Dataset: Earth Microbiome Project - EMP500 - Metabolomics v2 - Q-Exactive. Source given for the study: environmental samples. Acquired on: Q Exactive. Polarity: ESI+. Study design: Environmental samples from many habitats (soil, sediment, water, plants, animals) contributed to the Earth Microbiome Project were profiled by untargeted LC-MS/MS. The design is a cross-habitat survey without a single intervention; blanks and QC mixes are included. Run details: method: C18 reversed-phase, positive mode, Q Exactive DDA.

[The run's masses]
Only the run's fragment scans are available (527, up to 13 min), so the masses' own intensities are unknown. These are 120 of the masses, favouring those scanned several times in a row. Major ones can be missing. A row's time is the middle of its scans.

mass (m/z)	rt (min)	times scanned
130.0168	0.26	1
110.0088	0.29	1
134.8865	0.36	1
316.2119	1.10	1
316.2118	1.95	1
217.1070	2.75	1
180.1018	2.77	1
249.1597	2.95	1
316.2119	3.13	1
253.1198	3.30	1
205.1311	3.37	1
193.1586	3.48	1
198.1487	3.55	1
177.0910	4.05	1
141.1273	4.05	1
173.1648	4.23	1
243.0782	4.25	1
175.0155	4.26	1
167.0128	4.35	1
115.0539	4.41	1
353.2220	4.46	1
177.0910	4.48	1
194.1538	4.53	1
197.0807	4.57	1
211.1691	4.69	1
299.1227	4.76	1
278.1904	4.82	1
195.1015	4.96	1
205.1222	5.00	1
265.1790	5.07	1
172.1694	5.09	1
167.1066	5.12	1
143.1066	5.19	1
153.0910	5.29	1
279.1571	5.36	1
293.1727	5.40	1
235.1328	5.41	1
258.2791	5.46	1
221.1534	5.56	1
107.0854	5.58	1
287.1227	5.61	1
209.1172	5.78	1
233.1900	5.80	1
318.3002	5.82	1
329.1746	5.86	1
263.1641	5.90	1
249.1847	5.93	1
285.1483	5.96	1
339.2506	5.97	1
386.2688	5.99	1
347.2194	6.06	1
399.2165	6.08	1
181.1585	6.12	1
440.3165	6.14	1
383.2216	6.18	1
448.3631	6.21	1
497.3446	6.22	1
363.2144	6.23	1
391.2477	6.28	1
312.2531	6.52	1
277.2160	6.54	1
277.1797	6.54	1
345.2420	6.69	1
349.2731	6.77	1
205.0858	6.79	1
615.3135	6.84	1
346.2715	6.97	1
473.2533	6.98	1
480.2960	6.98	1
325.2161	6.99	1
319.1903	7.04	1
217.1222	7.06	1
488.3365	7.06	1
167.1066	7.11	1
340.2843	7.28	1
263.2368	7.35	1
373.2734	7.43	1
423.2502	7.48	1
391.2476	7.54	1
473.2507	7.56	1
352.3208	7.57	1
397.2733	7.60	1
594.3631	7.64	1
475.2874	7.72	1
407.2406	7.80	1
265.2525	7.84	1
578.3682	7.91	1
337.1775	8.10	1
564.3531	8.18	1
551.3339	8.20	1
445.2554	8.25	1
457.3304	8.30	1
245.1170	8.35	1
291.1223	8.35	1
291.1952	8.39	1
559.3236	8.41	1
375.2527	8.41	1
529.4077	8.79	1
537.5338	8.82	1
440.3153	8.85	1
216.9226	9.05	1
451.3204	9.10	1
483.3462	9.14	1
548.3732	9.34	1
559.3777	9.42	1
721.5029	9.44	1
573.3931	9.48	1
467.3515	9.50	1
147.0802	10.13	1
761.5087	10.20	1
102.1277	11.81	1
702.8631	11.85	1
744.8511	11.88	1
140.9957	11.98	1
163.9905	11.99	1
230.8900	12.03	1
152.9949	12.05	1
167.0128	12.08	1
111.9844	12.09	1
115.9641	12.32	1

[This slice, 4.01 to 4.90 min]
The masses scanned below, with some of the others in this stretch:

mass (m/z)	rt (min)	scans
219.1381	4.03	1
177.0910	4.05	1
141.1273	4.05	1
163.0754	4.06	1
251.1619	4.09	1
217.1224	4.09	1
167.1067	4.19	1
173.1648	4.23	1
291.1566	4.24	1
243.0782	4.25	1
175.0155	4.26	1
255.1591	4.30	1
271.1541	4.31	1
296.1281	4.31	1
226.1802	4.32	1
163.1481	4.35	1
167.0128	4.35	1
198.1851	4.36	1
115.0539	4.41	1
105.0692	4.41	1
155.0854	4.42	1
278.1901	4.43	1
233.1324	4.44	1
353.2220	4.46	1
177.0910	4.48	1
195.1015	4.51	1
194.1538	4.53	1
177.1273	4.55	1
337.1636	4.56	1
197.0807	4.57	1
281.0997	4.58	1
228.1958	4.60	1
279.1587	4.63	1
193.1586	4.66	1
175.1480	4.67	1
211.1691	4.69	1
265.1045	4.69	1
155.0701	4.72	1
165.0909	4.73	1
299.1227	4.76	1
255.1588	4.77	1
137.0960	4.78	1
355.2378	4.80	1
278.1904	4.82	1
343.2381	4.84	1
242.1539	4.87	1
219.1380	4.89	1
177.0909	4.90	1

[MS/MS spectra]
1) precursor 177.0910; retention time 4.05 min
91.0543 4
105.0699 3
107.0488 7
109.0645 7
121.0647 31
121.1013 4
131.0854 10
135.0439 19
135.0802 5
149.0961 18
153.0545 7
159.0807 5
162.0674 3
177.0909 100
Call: Composition C11H13O2+; not identified further. Confidence 0.99.
Peaks: 91.0543 C7H7+ loss of C4H6O2; 105.0699 C8H9+ loss of C3H4O2; 107.0488 C7H7O+ loss of C4H6O; 109.0645 C7H9O+ loss of C4H4O; 121.0647 C8H9O+ loss of C3H4O; 121.1013 C9H13+ loss of C2O2; 131.0854 C10H11+ loss of CH2O2; 135.0439 C8H7O2+ loss of C3H6; 135.0802 C9H11O+ loss of C2H2O; 149.0961 C10H13O+ loss of CO; 159.0807 C11H11O+ loss of H2O; 177.0909 C11H13O2+ precursor

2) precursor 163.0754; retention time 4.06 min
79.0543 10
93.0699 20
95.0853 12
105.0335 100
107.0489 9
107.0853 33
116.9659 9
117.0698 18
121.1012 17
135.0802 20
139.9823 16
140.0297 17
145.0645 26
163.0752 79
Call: Composition C10H11O2+; not identified further. Confidence 1.00.
Peaks: 79.0543 C6H7+ loss of C4H4O2; 93.0699 C7H9+ loss of C3H2O2; 105.0335 C7H5O+ loss of C3H6O; 107.0489 C7H7O+ loss of C3H4O; 107.0853 C8H11+ loss of C2O2; 117.0698 C9H9+ loss of CH2O2; 135.0802 C9H11O+ loss of CO; 145.0645 C10H9O+ loss of H2O; 163.0752 C10H11O2+ precursor

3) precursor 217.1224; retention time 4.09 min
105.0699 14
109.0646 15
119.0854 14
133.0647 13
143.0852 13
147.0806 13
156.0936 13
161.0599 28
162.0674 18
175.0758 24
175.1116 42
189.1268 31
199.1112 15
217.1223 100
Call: Composition C14H17O2+; not identified further. Confidence 1.00.
Peaks: 105.0699 C8H9+ loss of C6H8O2; 109.0646 C7H9O+ loss of C7H8O; 119.0854 C9H11+ loss of C5H6O2; 133.0647 C9H9O+ loss of C5H8O; 143.0852 C11H11+ loss of C3H6O2; 147.0806 C10H11O+ loss of C4H6O; 156.0936 C12H12+•; 161.0599 C10H9O2+ loss of C4H8; 162.0674 C10H10O2+•; 175.0758 C11H11O2+ loss of C3H6; 175.1116 C12H15O+ loss of C2H2O; 189.1268 C13H17O+ loss of CO; 199.1112 C14H15O+ loss of H2O; 217.1223 C14H17O2+ precursor

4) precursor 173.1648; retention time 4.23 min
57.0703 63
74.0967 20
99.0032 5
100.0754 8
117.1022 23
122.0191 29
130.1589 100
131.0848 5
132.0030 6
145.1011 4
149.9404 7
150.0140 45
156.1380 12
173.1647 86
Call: C9H21N2O+; most likely C9H20N2O as [M+H]+. No structure assigned. Confidence 0.98. Likely class: Organic carbonic acids and derivatives.
Peaks: 57.0703 C4H9+ loss of C5H12N2O; 74.0967 C4H12N+ loss of C5H9NO; 100.0754 C5H10NO+ loss of C4H11N; 117.1022 C5H13N2O+ loss of C4H8; 130.1589 C8H20N+ loss of HNCO; 156.1380 C9H18NO+ loss of NH3; 173.1647 C9H21N2O+ precursor
Ranked candidates for C9H20N2O [M+H]+: 1,1-dibutylurea, CCCCN(CCCC)C(N)=O: 0.10; not listed: 0.90

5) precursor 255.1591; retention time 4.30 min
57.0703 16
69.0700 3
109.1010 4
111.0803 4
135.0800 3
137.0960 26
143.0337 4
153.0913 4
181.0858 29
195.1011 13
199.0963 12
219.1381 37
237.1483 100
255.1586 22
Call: C14H23O4+; most likely C14H22O4 as [M+H]+. No structure assigned. Confidence 0.97.
Peaks: 57.0703 C4H9+ loss of C10H14O4; 137.0960 C9H13O+ loss of C5H10O3; 181.0858 C10H13O3+ loss of C4H10O; 195.1011 C11H15O3+ loss of C3H8O; 199.0963 C10H15O4+ loss of C4H8; 219.1381 C14H19O2+ loss of 2 H2O; 237.1483 C14H21O3+ loss of H2O; 255.1586 C14H23O4+ precursor
Ranked candidates for C14H22O4 [M+H]+: CC(C)CCC(=O)C1=C(O)C(CC(C)C)OC1=O: 0.11; CC(C)CCC1OC(=O)C(C(=O)CC(C)C)=C1O: 0.10; not listed: 0.79

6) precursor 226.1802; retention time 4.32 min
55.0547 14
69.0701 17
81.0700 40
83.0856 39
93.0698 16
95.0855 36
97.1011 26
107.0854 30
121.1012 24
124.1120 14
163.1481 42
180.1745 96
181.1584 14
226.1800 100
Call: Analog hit: FA 13:1;O2 | [M+H-H2O]+ | delta -0.9840 | +HN -O. That gives C13H24NO2+. Most simply O replaced by NH (such as acid to amide), position undetermined. Treat the relationship as a lead only.
Peaks: 55.0547 C4H7+ loss of C9H17NO2; 69.0701 C5H9+ loss of C8H15NO2; 81.0700 C6H9+ loss of C7H15NO2; 83.0856 C6H11+ loss of C7H13NO2; 93.0698 C7H9+ loss of C6H15NO2; 95.0855 C7H11+ loss of C6H13NO2; 97.1011 C7H13+ loss of C6H11NO2; 107.0854 C8H11+ loss of C5H13NO2; 121.1012 C9H13+ loss of C4H11NO2; 124.1120 C8H14N+ loss of C5H10O2; 163.1481 C12H19+ loss of CH5NO2; 180.1745 C12H22N+ loss of CH2O2; 181.1584 C12H21O+ loss of CH3NO; 226.1800 C13H24NO2+ precursor

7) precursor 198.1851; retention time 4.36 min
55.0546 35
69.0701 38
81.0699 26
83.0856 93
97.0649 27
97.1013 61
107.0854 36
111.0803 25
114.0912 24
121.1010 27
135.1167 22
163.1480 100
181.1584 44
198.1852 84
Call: Composition C12H24NO+; not identified further. Confidence 1.00.
Peaks: 55.0546 C4H7+ loss of C8H17NO; 69.0701 C5H9+ loss of C7H15NO; 81.0699 C6H9+ loss of C6H15NO; 83.0856 C6H11+ loss of C6H13NO; 97.0649 C6H9O+ loss of C6H15N; 97.1013 C7H13+ loss of C5H11NO; 107.0854 C8H11+; 111.0803 C7H11O+ loss of C5H13N; 114.0912 C6H12NO+ loss of C6H12; 121.1010 C9H13+; 135.1167 C10H15+; 163.1480 C12H19+ loss of H2O + NH3; 181.1584 C12H21O+ loss of NH3; 198.1852 C12H24NO+ precursor

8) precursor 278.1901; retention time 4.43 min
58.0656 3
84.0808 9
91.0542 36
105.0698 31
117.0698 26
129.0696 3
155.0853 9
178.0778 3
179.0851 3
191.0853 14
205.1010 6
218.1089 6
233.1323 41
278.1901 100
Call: Amitriptyline, C20H23N, [M+H]+, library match (level 2). SMILES CN(C)CCC=C1c2ccccc2CCc2ccccc21.
Peaks: 58.0656 C3H8N+ dimethyliminium; 84.0808 C5H10N+ loss of C15H14; 91.0542 C7H7+ benzyl/tropylium; 105.0698 C8H9+ loss of C12H15N; 117.0698 C9H9+ loss of C11H15N; 129.0696 C10H9+ loss of C10H15N; 155.0853 C12H11+ loss of C8H13N; 179.0851 C14H11+ loss of C6H13N; 191.0853 C15H11+ loss of C5H13N; 205.1010 C16H13+ loss of C4H11N; 218.1089 C17H14+•; 233.1323 C18H17+ loss of C2H7N; 278.1901 C20H24N+ precursor

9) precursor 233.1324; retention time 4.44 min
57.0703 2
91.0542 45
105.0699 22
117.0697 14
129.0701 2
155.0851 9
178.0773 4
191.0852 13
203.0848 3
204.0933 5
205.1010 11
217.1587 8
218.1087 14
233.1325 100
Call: Composition C18H17+; not identified further. Confidence 1.00.
Peaks: 57.0703 C4H9+ loss of C14H8; 91.0542 C7H7+ loss of C11H10; 105.0699 C8H9+ loss of C10H8; 117.0697 C9H9+ loss of C9H8; 129.0701 C10H9+ loss of C8H8; 155.0851 C12H11+ loss of C6H6; 191.0852 C15H11+ loss of C3H6; 203.0848 C16H11+ loss of C2H6; 204.0933 C16H12+•; 205.1010 C16H13+ loss of C2H4; 218.1087 C17H14+•; 233.1325 C18H17+ precursor

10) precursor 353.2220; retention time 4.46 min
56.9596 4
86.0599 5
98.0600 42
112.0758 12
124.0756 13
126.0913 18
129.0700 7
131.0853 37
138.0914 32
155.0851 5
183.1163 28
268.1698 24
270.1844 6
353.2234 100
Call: Composition C22H29N2O2+; not identified further. Confidence 0.99.
Peaks: 86.0599 C4H8NO+; 98.0600 C5H8NO+; 112.0758 C6H10NO+; 124.0756 C7H10NO+; 126.0913 C7H12NO+; 129.0700 C10H9+; 131.0853 C10H11+; 138.0914 C8H12NO+; 155.0851 C12H11+ loss of C10H18N2O2; 183.1163 C14H15+ loss of C8H14N2O2; 268.1698 C18H22NO+ loss of C4H7NO; 270.1844 C18H24NO+ loss of C4H5NO; 353.2234 C22H29N2O2+ precursor

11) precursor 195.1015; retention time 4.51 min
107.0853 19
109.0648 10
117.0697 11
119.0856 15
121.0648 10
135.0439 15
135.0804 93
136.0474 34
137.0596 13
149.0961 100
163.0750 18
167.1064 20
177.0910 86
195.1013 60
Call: C11H15O3+; most likely C11H14O3 as [M+H]+. No structure assigned. Confidence 0.88.
Peaks: 107.0853 C8H11+ loss of C3H4O3; 109.0648 C7H9O+ loss of C4H6O2; 117.0697 C9H9+ loss of C2H6O3; 119.0856 C9H11+ loss of C2H4O3; 121.0648 C8H9O+ loss of C3H6O2; 135.0439 C8H7O2+ loss of C3H8O; 135.0804 C9H11O+ loss of C2H4O2; 137.0596 C8H9O2+ loss of C3H6O; 149.0961 C10H13O+ loss of CH2O2; 163.0750 C10H11O2+ loss of CH4O; 167.1064 C10H15O2+ loss of CO; 177.0910 C11H13O2+ loss of H2O; 195.1013 C11H15O3+ precursor

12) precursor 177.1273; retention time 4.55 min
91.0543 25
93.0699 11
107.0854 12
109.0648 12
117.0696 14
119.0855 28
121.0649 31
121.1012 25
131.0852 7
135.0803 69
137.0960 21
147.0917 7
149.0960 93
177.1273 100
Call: Composition C12H17O+; not identified further. Confidence 1.00. Likely class: Phenol ethers.
Peaks: 91.0543 C7H7+ loss of C5H10O; 93.0699 C7H9+ loss of C5H8O; 107.0854 C8H11+ loss of C4H6O; 109.0648 C7H9O+ loss of C5H8; 117.0696 C9H9+ loss of C3H8O; 119.0855 C9H11+ loss of C3H6O; 121.0649 C8H9O+ loss of C4H8; 121.1012 C9H13+ loss of C3H4O; 131.0852 C10H11+ loss of C2H6O; 135.0803 C9H11O+ loss of C3H6; 137.0960 C9H13O+ loss of C3H4; 149.0960 C10H13O+ loss of C2H4; 177.1273 C12H17O+ precursor

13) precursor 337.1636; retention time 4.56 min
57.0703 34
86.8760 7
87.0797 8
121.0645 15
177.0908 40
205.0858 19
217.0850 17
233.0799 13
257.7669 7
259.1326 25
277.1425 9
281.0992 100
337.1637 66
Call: C18H25O6+; most likely C18H24O6 as [M+H]+. No structure assigned. Confidence 0.80.
Peaks: 57.0703 C4H9+; 87.0797 C5H11O+; 121.0645 C8H9O+; 177.0908 C11H13O2+ loss of C7H12O4; 205.0858 C12H13O3+ loss of C6H12O3; 217.0850 C13H13O3+ loss of C5H12O3; 233.0799 C13H13O4+ loss of C5H12O2; 259.1326 C16H19O3+ loss of C2H6O3; 277.1425 C16H21O4+ loss of C2H4O2; 337.1637 C18H25O6+ precursor

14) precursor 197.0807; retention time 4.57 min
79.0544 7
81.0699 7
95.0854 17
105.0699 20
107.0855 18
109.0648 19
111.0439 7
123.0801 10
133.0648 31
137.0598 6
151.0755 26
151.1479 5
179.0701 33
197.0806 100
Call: C10H13O4+; most likely C10H12O4 as [M+H]+. No structure assigned. Confidence 0.78.
Peaks: 79.0544 C6H7+ loss of C4H6O4; 81.0699 C6H9+ loss of C4H4O4; 95.0854 C7H11+ loss of C3H2O4; 105.0699 C8H9+ loss of C2H4O4; 107.0855 C8H11+ loss of C2H2O4; 109.0648 C7H9O+ loss of C3H4O3; 111.0439 C6H7O2+ loss of C4H6O2; 123.0801 C8H11O+ loss of C2H2O3; 133.0648 C9H9O+ loss of CH2O2 + H2O; 137.0598 C8H9O2+ loss of C2H4O2; 151.0755 C9H11O2+ loss of CH2O2; 179.0701 C10H11O3+ loss of H2O; 197.0806 C10H13O4+ precursor
Ranked candidates for C10H12O4 [M+H]+: Cantharidin, CC12C(=O)OC(=O)C1(C)C1CCC2O1: 0.08; 6-methyl-3,9-dioxatricyclo[5.3.1.04,11]undecane-2,10-dione, CC1CC2OC(=O)C3C(=O)OCC1C23: 0.05; not listed: 0.87

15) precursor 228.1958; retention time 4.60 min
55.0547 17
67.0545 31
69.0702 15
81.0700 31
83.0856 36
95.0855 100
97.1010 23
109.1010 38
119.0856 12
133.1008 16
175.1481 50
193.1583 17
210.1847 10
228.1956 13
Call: Composition C13H26NO2+; not identified further. Confidence 1.00.
Peaks: 55.0547 C4H7+ loss of C9H19NO2; 67.0545 C5H7+ loss of C8H19NO2; 69.0702 C5H9+ loss of C8H17NO2; 81.0700 C6H9+ loss of C7H17NO2; 83.0856 C6H11+ loss of C7H15NO2; 95.0855 C7H11+ loss of C6H15NO2; 97.1010 C7H13+ loss of C6H13NO2; 109.1010 C8H13+ loss of C5H13NO2; 119.0856 C9H11+; 133.1008 C10H13+; 175.1481 C13H19+ loss of 2 H2O + NH3; 193.1583 C13H21O+ loss of H2O + NH3; 210.1847 C13H24NO+ loss of H2O; 228.1956 C13H26NO2+ precursor

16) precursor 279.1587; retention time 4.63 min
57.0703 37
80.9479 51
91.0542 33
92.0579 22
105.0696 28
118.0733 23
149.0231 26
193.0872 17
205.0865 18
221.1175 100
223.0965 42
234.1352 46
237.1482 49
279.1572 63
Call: Precursor loses C2H2O to 237.1482, C4H8 to 223.0965. Fragments with one fitting formula: 105.0696 C8H9+, 91.0542 C7H7+, 57.0703 C4H9+.

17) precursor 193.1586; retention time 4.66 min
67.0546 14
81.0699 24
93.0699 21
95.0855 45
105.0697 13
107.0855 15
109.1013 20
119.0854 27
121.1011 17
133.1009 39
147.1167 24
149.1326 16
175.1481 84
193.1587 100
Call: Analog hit: 12-Hydroxy lauric acid | O=C(O)CCCCCCCCCCCO | [M+H-2H2O]+ | delta +12.0000 | +C. Ion formula C13H21O+. The link is tentative.
Peaks: 67.0546 C5H7+ loss of C8H14O; 81.0699 C6H9+ loss of C7H12O; 93.0699 C7H9+ loss of C6H12O; 95.0855 C7H11+ loss of C6H10O; 105.0697 C8H9+ loss of C5H12O; 107.0855 C8H11+ loss of C5H10O; 109.1013 C8H13+ loss of C5H8O; 119.0854 C9H11+ loss of C4H10O; 121.1011 C9H13+ loss of C4H8O; 133.1009 C10H13+ loss of C3H8O; 147.1167 C11H15+ loss of C2H6O; 149.1326 C11H17+ loss of C2H4O; 175.1481 C13H19+ loss of H2O; 193.1587 C13H21O+ precursor

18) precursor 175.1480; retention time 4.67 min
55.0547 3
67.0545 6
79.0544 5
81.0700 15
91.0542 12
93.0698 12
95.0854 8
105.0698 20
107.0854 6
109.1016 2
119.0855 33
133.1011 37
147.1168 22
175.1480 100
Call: Composition C13H19+; not identified further. Possibly formed in the source. Confidence 1.00.
Peaks: 55.0547 C4H7+ loss of C9H12; 67.0545 C5H7+ loss of C8H12; 79.0544 C6H7+ loss of C7H12; 81.0700 C6H9+ loss of C7H10; 91.0542 C7H7+ loss of C6H12; 93.0698 C7H9+ loss of C6H10; 95.0854 C7H11+ loss of C6H8; 105.0698 C8H9+ loss of C5H10; 107.0854 C8H11+ loss of C5H8; 109.1016 C8H13+ loss of C5H6; 119.0855 C9H11+ loss of C4H8; 133.1011 C10H13+ loss of C3H6; 147.1168 C11H15+ loss of C2H4; 175.1480 C13H19+ precursor

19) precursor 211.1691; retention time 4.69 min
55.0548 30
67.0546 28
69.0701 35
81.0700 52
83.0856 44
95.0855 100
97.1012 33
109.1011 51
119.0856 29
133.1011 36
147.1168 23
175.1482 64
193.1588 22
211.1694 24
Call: Probably FA 13:1;O, C13H24O3, as [M+H-H2O]+. Confidence 0.74.
Peaks: 55.0548 C4H7+ loss of C9H16O2; 67.0546 C5H7+ loss of C8H16O2; 69.0701 C5H9+ loss of C8H14O2; 81.0700 C6H9+ loss of C7H14O2; 83.0856 C6H11+ loss of C7H12O2; 95.0855 C7H11+ loss of C6H12O2; 97.1012 C7H13+ loss of C6H10O2; 109.1011 C8H13+ loss of C5H10O2; 133.1011 C10H13+; 147.1168 C11H15+; 175.1482 C13H19+ loss of 2 H2O; 193.1588 C13H21O+ loss of H2O; 211.1694 C13H23O2+ precursor

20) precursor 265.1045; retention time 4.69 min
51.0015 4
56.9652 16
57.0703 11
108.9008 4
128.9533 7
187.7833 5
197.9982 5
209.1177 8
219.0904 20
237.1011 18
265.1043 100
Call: Tentative composition C12H18NaO5+. This scan alone may not settle the call.

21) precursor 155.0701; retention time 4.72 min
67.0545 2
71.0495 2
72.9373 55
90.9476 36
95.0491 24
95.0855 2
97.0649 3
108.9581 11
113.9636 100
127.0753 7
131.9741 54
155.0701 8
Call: Composition C8H11O3+; not identified further. Much of the strong signal is not assigned to this ion.

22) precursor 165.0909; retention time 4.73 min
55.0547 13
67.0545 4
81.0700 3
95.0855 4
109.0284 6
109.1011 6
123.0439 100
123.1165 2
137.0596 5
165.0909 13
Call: Composition C10H13O2+; not identified further. Confidence 1.00.
Peaks: 55.0547 C4H7+ loss of C6H6O2; 67.0545 C5H7+ loss of C5H6O2; 95.0855 C7H11+ loss of C3H2O2; 109.0284 C6H5O2+ loss of C4H8; 109.1011 C8H13+ loss of C2O2; 123.0439 C7H7O2+ loss of C3H6; 137.0596 C8H9O2+ loss of C2H4; 165.0909 C10H13O2+ precursor

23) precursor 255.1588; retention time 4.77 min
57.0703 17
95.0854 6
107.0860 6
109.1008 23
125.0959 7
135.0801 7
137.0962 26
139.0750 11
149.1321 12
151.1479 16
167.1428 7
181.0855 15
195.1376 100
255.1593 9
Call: C14H23O4+; most likely C14H22O4 as [M+H]+. No structure assigned. Confidence 0.89.
Peaks: 57.0703 C4H9+ loss of C10H14O4; 95.0854 C7H11+ loss of C7H12O4; 107.0860 C8H11+ loss of C6H12O4; 109.1008 C8H13+ loss of C6H10O4; 125.0959 C8H13O+ loss of C6H10O3; 135.0801 C9H11O+ loss of C5H12O3; 137.0962 C9H13O+ loss of C5H10O3; 139.0750 C8H11O2+ loss of C6H12O2; 149.1321 C11H17+ loss of C3H6O4; 151.1479 C11H19+ loss of C3H4O4; 167.1428 C11H19O+ loss of C3H4O3; 181.0855 C10H13O3+ loss of C4H10O; 195.1376 C12H19O2+ loss of C2H4O2; 255.1593 C14H23O4+ precursor

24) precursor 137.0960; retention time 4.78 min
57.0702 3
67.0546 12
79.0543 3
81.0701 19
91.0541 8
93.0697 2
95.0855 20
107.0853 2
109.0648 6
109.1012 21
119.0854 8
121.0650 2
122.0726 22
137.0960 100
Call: Composition C9H13O+; not identified further. Confidence 1.00.
Peaks: 57.0702 C4H9+ loss of C5H4O; 67.0546 C5H7+ loss of C4H6O; 79.0543 C6H7+ loss of C3H6O; 81.0701 C6H9+ loss of C3H4O; 91.0541 C7H7+ loss of C2H6O; 93.0697 C7H9+ loss of C2H4O; 95.0855 C7H11+ loss of C2H2O; 107.0853 C8H11+ loss of CH2O; 109.0648 C7H9O+ loss of C2H4; 109.1012 C8H13+ loss of CO; 119.0854 C9H11+ loss of H2O; 121.0650 C8H9O+ loss of CH4; 122.0726 C8H10O+•; 137.0960 C9H13O+ precursor

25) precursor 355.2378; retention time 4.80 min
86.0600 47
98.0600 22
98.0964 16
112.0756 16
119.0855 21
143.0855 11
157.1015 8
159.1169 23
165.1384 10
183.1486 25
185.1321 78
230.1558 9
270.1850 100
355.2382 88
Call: Tentative composition C22H31N2O2+. Confidence 0.82.
Peaks: 86.0600 C4H8NO+; 98.0600 C5H8NO+; 98.0964 C6H12N+; 112.0756 C6H10NO+; 119.0855 C9H11+; 143.0855 C11H11+; 157.1015 C12H13+ loss of C10H18N2O2; 159.1169 C12H15+ loss of C10H16N2O2; 165.1384 C10H17N2+ loss of C12H14O2; 183.1486 C10H19N2O+ loss of C12H12O; 185.1321 C14H17+ loss of C8H14N2O2; 270.1850 C18H24NO+ loss of C4H7NO; 355.2382 C22H31N2O2+ precursor

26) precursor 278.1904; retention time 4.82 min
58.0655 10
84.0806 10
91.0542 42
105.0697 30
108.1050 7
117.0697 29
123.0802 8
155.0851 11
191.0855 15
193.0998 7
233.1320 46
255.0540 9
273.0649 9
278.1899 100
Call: Composition C20H24N+; not identified further. Confidence 1.00. Likely class: Dibenzocycloheptenes.
Peaks: 58.0655 C3H8N+; 84.0806 C5H10N+ loss of C15H14; 91.0542 C7H7+ loss of C13H17N; 105.0697 C8H9+ loss of C12H15N; 117.0697 C9H9+ loss of C11H15N; 155.0851 C12H11+ loss of C8H13N; 191.0855 C15H11+ loss of C5H13N; 233.1320 C18H17+ loss of C2H7N; 278.1899 C20H24N+ precursor

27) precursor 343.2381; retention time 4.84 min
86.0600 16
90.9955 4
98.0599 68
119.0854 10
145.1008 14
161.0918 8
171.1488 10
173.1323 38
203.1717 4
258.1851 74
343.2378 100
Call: Tentative composition C21H31N2O2+. This scan alone may not settle the call. Confidence 0.85.
Peaks: 86.0600 C4H8NO+; 98.0599 C5H8NO+; 119.0854 C9H11+; 145.1008 C11H13+ loss of C10H18N2O2; 171.1488 C9H19N2O+ loss of C12H12O; 173.1323 C13H17+ loss of C8H14N2O2; 258.1851 C17H24NO+ loss of C4H7NO; 343.2378 C21H31N2O2+ precursor

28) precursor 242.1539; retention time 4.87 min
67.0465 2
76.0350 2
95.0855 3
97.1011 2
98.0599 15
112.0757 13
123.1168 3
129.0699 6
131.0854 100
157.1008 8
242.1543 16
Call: Composition C16H20NO+; not identified further. Confidence 1.00.
Peaks: 98.0599 C5H8NO+ loss of C11H12; 112.0757 C6H10NO+ loss of C10H10; 129.0699 C10H9+ loss of C6H11NO; 131.0854 C10H11+ loss of C6H9NO; 157.1008 C12H13+ loss of C4H7NO; 242.1543 C16H20NO+ precursor

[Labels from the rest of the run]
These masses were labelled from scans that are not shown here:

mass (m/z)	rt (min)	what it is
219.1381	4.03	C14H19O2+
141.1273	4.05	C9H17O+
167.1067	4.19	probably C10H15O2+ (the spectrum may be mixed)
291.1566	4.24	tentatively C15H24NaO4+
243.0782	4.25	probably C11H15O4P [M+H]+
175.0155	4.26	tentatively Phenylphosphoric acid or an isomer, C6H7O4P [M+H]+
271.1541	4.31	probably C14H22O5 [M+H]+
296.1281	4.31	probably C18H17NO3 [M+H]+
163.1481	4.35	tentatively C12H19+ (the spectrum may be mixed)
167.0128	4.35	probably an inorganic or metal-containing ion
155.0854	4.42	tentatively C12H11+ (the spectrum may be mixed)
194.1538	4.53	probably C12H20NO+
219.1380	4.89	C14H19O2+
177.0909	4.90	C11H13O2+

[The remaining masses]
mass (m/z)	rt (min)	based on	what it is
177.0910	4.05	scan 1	C11H13O2+
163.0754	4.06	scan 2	C10H11O2+
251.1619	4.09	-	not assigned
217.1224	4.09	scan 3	C14H17O2+
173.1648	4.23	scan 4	probably C9H20N2O [M+H]+
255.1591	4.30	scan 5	probably C14H22O4 [M+H]+
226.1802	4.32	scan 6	C13H24NO2+
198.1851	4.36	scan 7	C12H24NO+
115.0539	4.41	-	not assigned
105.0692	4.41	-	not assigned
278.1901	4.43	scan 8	putatively Amitriptyline, C20H23N [M+H]+
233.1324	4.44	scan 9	C18H17+
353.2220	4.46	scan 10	C22H29N2O2+
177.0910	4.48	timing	probably [M+H-H2O]+ of the molecule that gives 195.1015 (C11H14O3)
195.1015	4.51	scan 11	probably C11H14O3 [M+H]+
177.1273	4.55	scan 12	C12H17O+
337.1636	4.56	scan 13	probably C18H24O6 [M+H]+
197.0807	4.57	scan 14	probably C10H12O4 [M+H]+
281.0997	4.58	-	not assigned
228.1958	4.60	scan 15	C13H26NO2+
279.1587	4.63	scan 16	not assigned
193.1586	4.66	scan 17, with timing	probably [M+H-2H2O]+ of the molecule that gives 211.1691 (likely FA 13:1;O)
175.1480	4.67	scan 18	C13H19+
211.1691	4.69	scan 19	likely FA 13:1;O, C13H24O3 [M+H-H2O]+
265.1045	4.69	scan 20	tentatively C12H18NaO5+
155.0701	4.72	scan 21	probably C8H11O3+ (the spectrum may be mixed)
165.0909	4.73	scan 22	C10H13O2+
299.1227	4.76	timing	probably [M+2Na-H]+ of the molecule that gives 255.1588 (C14H22O4)
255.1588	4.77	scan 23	probably C14H22O4 [M+H]+
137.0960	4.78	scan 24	C9H13O+
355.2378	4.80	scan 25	tentatively C22H31N2O2+
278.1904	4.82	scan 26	C20H24N+
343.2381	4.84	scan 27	tentatively C21H31N2O2+
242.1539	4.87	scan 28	C16H20NO+

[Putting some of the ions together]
- At 4.51 min, 2 masses probably come from one molecule, C11H14O3: 195.1015 [M+H]+ and 177.0910 [M+H-H2O]+.
- At 4.69 min, 2 masses probably come from one molecule, likely FA 13:1;O (C13H24O3): 211.1691 [M+H-H2O]+ and 193.1586 [M+H-2H2O]+.
- At 4.77 min, 2 masses probably come from one molecule, C14H22O4: 255.1588 [M+H]+ and 299.1227 [M+2Na-H]+.